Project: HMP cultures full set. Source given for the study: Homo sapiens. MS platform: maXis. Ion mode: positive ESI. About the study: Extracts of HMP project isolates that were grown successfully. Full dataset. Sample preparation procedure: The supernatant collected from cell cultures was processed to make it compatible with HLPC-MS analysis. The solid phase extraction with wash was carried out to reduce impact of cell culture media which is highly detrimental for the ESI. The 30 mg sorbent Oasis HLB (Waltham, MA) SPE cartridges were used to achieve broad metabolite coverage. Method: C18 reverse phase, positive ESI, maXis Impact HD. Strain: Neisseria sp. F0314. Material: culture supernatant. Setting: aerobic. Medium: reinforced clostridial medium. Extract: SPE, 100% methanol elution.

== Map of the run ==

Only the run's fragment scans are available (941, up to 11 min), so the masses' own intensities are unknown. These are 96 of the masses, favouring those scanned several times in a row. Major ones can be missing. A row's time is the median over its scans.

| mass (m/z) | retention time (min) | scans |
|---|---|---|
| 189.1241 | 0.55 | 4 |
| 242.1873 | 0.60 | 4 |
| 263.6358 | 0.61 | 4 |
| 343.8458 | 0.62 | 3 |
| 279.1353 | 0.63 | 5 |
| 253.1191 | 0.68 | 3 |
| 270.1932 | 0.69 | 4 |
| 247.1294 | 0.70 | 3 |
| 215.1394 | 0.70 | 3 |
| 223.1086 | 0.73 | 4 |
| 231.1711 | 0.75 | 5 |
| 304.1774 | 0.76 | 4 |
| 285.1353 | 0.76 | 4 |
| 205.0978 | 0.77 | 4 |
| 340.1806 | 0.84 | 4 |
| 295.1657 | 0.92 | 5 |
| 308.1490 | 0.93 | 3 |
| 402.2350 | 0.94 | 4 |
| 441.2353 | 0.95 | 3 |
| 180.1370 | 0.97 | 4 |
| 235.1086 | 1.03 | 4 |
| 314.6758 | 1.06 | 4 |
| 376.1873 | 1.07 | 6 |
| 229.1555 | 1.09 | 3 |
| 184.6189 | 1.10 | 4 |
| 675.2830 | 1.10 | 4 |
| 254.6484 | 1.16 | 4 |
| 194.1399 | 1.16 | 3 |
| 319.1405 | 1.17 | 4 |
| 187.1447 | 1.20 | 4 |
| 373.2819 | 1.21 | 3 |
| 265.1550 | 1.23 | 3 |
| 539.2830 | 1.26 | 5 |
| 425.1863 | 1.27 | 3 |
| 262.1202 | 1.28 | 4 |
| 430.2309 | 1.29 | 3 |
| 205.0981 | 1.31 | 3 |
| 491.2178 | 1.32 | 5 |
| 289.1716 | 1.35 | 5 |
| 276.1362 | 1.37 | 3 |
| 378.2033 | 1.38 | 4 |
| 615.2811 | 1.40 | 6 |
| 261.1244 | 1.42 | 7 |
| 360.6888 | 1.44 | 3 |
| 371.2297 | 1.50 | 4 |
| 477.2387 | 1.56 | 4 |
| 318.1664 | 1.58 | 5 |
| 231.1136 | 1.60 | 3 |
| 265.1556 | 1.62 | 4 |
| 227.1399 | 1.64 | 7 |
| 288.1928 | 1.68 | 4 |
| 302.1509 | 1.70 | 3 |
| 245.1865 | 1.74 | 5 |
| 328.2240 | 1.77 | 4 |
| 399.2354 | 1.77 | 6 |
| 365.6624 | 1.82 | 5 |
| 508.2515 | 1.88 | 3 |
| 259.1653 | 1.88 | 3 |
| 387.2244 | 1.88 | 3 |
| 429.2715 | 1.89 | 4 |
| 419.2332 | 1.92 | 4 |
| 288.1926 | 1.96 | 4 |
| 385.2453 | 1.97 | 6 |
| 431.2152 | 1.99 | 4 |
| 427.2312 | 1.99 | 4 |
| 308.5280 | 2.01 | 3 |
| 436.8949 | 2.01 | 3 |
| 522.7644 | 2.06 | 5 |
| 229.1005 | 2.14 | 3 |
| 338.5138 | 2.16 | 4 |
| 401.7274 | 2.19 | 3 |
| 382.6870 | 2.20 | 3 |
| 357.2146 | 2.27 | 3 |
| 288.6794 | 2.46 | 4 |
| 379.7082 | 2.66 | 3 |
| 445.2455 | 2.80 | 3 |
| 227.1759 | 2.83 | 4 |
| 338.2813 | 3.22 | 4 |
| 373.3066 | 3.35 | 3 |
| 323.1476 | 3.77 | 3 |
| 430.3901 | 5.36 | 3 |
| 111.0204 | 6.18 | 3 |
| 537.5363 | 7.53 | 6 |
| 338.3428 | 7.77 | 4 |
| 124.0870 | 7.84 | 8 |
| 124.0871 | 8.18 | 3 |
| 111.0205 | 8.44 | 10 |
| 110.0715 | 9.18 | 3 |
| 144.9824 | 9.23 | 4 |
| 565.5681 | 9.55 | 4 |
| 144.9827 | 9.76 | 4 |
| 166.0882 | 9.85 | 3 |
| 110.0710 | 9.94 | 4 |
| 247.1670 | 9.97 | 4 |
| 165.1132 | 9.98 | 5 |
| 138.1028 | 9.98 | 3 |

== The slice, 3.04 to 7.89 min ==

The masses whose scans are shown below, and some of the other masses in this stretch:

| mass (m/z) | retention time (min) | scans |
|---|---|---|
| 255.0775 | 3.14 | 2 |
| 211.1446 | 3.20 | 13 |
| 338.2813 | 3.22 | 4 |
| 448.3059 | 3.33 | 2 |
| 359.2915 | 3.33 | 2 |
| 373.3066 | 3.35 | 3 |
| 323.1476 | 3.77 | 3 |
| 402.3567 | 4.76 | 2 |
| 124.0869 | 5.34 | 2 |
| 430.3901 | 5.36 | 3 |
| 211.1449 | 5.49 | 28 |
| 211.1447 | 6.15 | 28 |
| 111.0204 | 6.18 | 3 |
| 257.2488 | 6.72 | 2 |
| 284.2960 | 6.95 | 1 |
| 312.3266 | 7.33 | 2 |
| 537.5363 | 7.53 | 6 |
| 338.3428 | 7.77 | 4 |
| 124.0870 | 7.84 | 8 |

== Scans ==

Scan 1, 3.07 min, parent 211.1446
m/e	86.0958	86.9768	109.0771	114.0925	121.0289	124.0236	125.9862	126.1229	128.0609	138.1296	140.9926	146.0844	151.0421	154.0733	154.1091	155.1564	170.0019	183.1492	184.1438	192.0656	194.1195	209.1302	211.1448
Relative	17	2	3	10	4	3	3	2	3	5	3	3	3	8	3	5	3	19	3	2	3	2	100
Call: [M+H]+ of C11H18N2O2: Cyclo(proline-leucine), CC(C)CC1NC(=O)C2CCCN2C1=O, or an isomer much like it. Class: Carboxylic acids and derivatives.
Candidates for C11H18N2O2 [M+H]+, with the chance of each: Cyclo(proline-leucine), CC(C)CC1NC(=O)C2CCCN2C1=O: 43% | CCCCC1NC(=O)C2CCCN2C1=O: 5% | none of these: 52%
Peak formulas, by exact mass: 211.1448: precursor | 183.1492: C10H19N2O+ loss of CO | 154.0733: C7H10N2O2+• | 146.0844: C9H10N2+• | 114.0925: C6H12NO+ loss of C5H7NO | 109.0771: C6H9N2+ loss of C5H10O2 | 86.0958: C5H12N+ loss of C6H7NO2

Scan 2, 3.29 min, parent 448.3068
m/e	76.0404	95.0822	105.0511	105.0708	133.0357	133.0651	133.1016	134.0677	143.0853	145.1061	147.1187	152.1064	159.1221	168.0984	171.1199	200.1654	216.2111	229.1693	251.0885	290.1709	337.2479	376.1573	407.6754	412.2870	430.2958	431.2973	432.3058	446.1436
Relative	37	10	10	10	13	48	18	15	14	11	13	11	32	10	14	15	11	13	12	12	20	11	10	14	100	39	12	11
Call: Ion formula C26H42NO5+; adduct and structure open. Class: Steroids and steroid derivatives.
Peak formulas, by exact mass: 430.2958: C26H40NO4+ loss of H2O | 412.2870: C26H38NO3+ loss of 2 H2O | 200.1654: C11H22NO2+ | 152.1064: C9H14NO+ | 143.0853: C11H11+ | 133.1016: C10H13+ | 133.0651: C9H9O+ | 105.0708: C8H9+ | 76.0404: C2H6NO2+

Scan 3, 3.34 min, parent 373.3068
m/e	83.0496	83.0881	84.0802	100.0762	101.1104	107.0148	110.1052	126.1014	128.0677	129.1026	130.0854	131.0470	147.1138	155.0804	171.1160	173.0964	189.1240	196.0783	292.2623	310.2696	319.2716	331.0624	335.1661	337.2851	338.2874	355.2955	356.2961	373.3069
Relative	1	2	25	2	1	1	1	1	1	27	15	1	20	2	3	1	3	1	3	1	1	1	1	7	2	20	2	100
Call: Tentative composition C20H41N2O4+.
Peak formulas, by exact mass: 373.3069: precursor | 355.2955: C20H39N2O3+ loss of H2O | 337.2851: C20H37N2O2+ loss of 2 H2O | 292.2623: C19H34NO+ | 189.1240: C8H17N2O3+ loss of C12H24O | 173.0964: C12H13O+ | 171.1160: C13H15+ | 147.1138: C6H15N2O2+ | 130.0854: C6H12NO2+ | 129.1026: C6H13N2O+ | 100.0762: C5H10NO+ | 84.0802: C5H10N+

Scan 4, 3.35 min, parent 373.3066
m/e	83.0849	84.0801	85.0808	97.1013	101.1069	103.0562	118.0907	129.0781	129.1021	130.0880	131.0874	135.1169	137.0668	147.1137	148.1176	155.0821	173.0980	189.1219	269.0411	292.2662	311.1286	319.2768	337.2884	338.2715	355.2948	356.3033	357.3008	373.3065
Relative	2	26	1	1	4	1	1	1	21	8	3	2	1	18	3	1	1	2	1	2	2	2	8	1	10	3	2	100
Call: Tentative composition C20H41N2O4+.
Peak formulas, by exact mass: 373.3065: precursor | 355.2948: C20H39N2O3+ loss of H2O | 338.2715: C20H36NO3+ loss of H2O + NH3 | 319.2768: C20H35N2O+ loss of 3 H2O | 292.2662: C19H34NO+ | 147.1137: C6H15N2O2+ | 135.1169: C10H15+ | 129.1021: C6H13N2O+ | 101.1069: C5H13N2+ | 97.1013: C7H13+ | 84.0801: C5H10N+ | 83.0849: C6H11+

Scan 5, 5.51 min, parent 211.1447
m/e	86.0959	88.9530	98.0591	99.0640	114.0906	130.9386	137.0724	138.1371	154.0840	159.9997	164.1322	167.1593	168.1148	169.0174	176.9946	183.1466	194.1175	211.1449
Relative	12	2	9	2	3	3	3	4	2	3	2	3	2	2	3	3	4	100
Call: Ion formula C11H19N2O2+; adduct and structure open.
Candidates for C11H18N2O2 [M+H]+, with the chance of each: Cyclo(proline-leucine), CC(C)CC1NC(=O)C2CCCN2C1=O: 8% | CCCCC1NC(=O)C2CCCN2C1=O: 6% | none of these: 86%
Peak formulas, by exact mass: 211.1449: precursor | 194.1175: C11H16NO2+ loss of NH3 | 164.1322: C10H16N2+• | 137.0724: C7H9N2O+ loss of C4H10O | 114.0906: C6H12NO+ loss of C5H7NO | 98.0591: C5H8NO+ loss of C6H11NO | 86.0959: C5H12N+ loss of C6H7NO2

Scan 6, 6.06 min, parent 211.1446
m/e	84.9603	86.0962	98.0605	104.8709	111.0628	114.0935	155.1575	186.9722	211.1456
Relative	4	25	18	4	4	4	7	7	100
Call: Likely formula C11H18N2O2 ([M+H]+, ion C11H19N2O2+). Class: Carboxylic acids and derivatives.
Peak formulas, by exact mass: 211.1456: precursor | 98.0605: C5H8NO+ loss of C6H11NO | 86.0962: C5H12N+ loss of C6H7NO2

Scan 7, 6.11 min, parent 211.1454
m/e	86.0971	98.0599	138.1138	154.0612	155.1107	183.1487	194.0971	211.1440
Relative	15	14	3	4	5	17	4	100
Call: Ion formula C11H19N2O2+; adduct and structure open.
Candidates for C11H18N2O2 [M+H]+, with the chance of each: Cyclo(proline-leucine), CC(C)CC1NC(=O)C2CCCN2C1=O: 13% | CCCCC1NC(=O)C2CCCN2C1=O: 3% | none of these: 84%
Peak formulas, by exact mass: 211.1440: precursor | 183.1487: C10H19N2O+ loss of CO | 98.0599: C5H8NO+ loss of C6H11NO | 86.0971: C5H12N+ loss of C6H7NO2

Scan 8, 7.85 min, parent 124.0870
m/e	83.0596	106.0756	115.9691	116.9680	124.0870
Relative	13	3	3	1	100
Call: Ion formula C6H10N3+; adduct and structure open.
Peak formulas, by exact mass: 124.0870: precursor | 83.0596: C4H7N2+ loss of C2H3N

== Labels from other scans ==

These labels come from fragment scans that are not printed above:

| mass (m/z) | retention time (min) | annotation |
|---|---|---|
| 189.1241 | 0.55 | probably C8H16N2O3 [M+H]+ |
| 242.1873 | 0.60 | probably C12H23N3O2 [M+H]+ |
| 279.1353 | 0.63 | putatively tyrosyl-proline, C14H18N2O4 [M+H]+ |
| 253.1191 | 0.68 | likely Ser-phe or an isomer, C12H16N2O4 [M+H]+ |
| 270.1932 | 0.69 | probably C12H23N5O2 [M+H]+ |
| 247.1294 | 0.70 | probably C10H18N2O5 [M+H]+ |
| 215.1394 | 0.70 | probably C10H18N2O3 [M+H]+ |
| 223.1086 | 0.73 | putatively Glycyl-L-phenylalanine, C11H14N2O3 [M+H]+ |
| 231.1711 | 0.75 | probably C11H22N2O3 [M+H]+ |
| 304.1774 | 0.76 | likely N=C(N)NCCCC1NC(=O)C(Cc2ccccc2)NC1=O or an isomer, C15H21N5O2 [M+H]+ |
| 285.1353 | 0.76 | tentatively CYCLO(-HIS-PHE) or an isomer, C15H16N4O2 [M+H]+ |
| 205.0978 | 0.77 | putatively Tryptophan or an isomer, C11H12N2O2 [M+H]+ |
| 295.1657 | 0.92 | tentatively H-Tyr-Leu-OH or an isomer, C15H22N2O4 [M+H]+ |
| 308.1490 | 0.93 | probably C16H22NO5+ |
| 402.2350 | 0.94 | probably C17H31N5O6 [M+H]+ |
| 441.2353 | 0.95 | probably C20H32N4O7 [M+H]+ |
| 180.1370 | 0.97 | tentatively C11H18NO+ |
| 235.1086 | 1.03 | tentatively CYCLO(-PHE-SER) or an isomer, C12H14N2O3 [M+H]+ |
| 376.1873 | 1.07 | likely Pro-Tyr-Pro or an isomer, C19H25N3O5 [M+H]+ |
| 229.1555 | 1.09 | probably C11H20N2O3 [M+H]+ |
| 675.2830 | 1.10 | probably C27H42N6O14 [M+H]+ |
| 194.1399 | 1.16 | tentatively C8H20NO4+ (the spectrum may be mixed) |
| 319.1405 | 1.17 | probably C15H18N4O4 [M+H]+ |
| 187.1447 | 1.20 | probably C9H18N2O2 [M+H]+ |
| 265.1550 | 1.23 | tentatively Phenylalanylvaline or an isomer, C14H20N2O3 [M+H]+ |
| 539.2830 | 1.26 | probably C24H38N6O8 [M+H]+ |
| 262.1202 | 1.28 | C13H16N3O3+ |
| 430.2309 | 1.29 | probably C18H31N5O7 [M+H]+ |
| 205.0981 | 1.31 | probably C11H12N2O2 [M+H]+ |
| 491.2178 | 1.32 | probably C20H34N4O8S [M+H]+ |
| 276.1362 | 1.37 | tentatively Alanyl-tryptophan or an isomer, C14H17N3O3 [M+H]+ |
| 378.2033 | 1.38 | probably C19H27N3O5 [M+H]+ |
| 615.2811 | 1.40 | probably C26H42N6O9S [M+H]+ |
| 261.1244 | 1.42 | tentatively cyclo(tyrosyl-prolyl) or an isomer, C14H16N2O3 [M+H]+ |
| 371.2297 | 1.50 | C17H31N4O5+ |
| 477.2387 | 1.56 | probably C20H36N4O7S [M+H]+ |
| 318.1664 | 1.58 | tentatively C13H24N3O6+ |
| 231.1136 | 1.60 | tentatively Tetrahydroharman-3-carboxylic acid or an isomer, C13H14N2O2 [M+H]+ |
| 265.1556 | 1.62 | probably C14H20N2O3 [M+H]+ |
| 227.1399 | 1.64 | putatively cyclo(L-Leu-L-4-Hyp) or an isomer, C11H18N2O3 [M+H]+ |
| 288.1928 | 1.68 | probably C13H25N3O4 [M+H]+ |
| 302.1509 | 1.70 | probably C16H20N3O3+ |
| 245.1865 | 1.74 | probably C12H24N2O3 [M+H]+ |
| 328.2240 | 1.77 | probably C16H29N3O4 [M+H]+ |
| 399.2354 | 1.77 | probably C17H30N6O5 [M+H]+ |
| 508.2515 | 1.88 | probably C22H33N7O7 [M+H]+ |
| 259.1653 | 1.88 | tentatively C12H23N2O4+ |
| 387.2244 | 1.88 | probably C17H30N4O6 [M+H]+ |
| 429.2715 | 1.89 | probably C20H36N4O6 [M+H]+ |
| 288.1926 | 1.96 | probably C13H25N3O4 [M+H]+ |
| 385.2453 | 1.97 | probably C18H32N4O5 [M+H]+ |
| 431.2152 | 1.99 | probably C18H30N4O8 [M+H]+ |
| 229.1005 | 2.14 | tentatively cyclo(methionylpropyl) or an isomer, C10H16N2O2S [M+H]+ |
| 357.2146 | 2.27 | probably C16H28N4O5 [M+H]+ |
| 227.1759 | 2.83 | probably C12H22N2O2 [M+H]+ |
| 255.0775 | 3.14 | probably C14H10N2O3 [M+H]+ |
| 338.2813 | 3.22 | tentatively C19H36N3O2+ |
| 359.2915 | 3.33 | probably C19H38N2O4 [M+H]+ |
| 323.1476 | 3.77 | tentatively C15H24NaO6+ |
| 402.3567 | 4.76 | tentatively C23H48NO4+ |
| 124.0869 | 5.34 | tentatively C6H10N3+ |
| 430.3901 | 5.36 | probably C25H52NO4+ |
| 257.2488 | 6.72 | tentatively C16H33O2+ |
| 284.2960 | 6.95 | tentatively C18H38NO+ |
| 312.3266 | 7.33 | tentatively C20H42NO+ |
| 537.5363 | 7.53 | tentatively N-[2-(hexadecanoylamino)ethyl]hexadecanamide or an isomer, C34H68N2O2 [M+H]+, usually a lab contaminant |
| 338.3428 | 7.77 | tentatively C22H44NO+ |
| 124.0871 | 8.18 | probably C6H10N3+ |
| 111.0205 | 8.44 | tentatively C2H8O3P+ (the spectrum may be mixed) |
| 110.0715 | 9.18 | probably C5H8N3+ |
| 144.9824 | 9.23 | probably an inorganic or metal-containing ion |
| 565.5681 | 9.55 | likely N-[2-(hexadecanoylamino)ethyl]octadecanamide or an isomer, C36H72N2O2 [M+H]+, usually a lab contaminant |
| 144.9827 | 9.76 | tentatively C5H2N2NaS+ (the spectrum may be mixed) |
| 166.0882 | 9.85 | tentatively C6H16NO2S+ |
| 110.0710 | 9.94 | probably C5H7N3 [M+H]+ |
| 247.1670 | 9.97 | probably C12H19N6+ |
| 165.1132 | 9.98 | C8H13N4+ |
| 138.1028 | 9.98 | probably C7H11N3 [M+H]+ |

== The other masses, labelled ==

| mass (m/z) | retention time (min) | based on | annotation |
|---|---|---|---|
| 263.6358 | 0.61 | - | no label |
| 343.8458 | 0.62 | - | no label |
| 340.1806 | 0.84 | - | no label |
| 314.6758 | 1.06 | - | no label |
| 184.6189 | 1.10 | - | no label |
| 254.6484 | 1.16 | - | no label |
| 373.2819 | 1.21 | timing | probably [2M+H]+ of the molecule that gives 187.1447 (C9H18N2O2) |
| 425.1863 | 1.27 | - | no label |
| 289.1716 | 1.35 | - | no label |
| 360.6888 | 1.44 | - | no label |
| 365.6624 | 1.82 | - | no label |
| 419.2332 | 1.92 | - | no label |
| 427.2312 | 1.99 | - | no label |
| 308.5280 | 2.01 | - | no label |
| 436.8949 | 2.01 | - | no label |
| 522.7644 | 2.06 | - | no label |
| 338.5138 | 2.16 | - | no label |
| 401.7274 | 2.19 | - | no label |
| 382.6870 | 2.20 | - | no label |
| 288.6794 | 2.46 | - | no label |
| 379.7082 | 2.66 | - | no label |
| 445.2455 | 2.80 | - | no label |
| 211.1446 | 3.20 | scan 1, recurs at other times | Cyclo(proline-leucine) or an isomer, C11H18N2O2 [M+H]+ (perhaps background, or a peak's tail) |
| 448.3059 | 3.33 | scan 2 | C26H42NO5+ |
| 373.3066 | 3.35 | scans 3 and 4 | tentatively C20H41N2O4+ |
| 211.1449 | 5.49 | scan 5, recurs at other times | C11H19N2O2+ (perhaps background, or a peak's tail) |
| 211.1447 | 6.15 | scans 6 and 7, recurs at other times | probably C11H18N2O2 [M+H]+ (perhaps background, or a peak's tail) |
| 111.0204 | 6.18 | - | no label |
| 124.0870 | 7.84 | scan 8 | C6H10N3+ |

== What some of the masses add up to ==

- At 1.20 min, 2 masses probably come from one molecule, C9H18N2O2: 187.1447 [M+H]+ and 373.2819 [2M+H]+.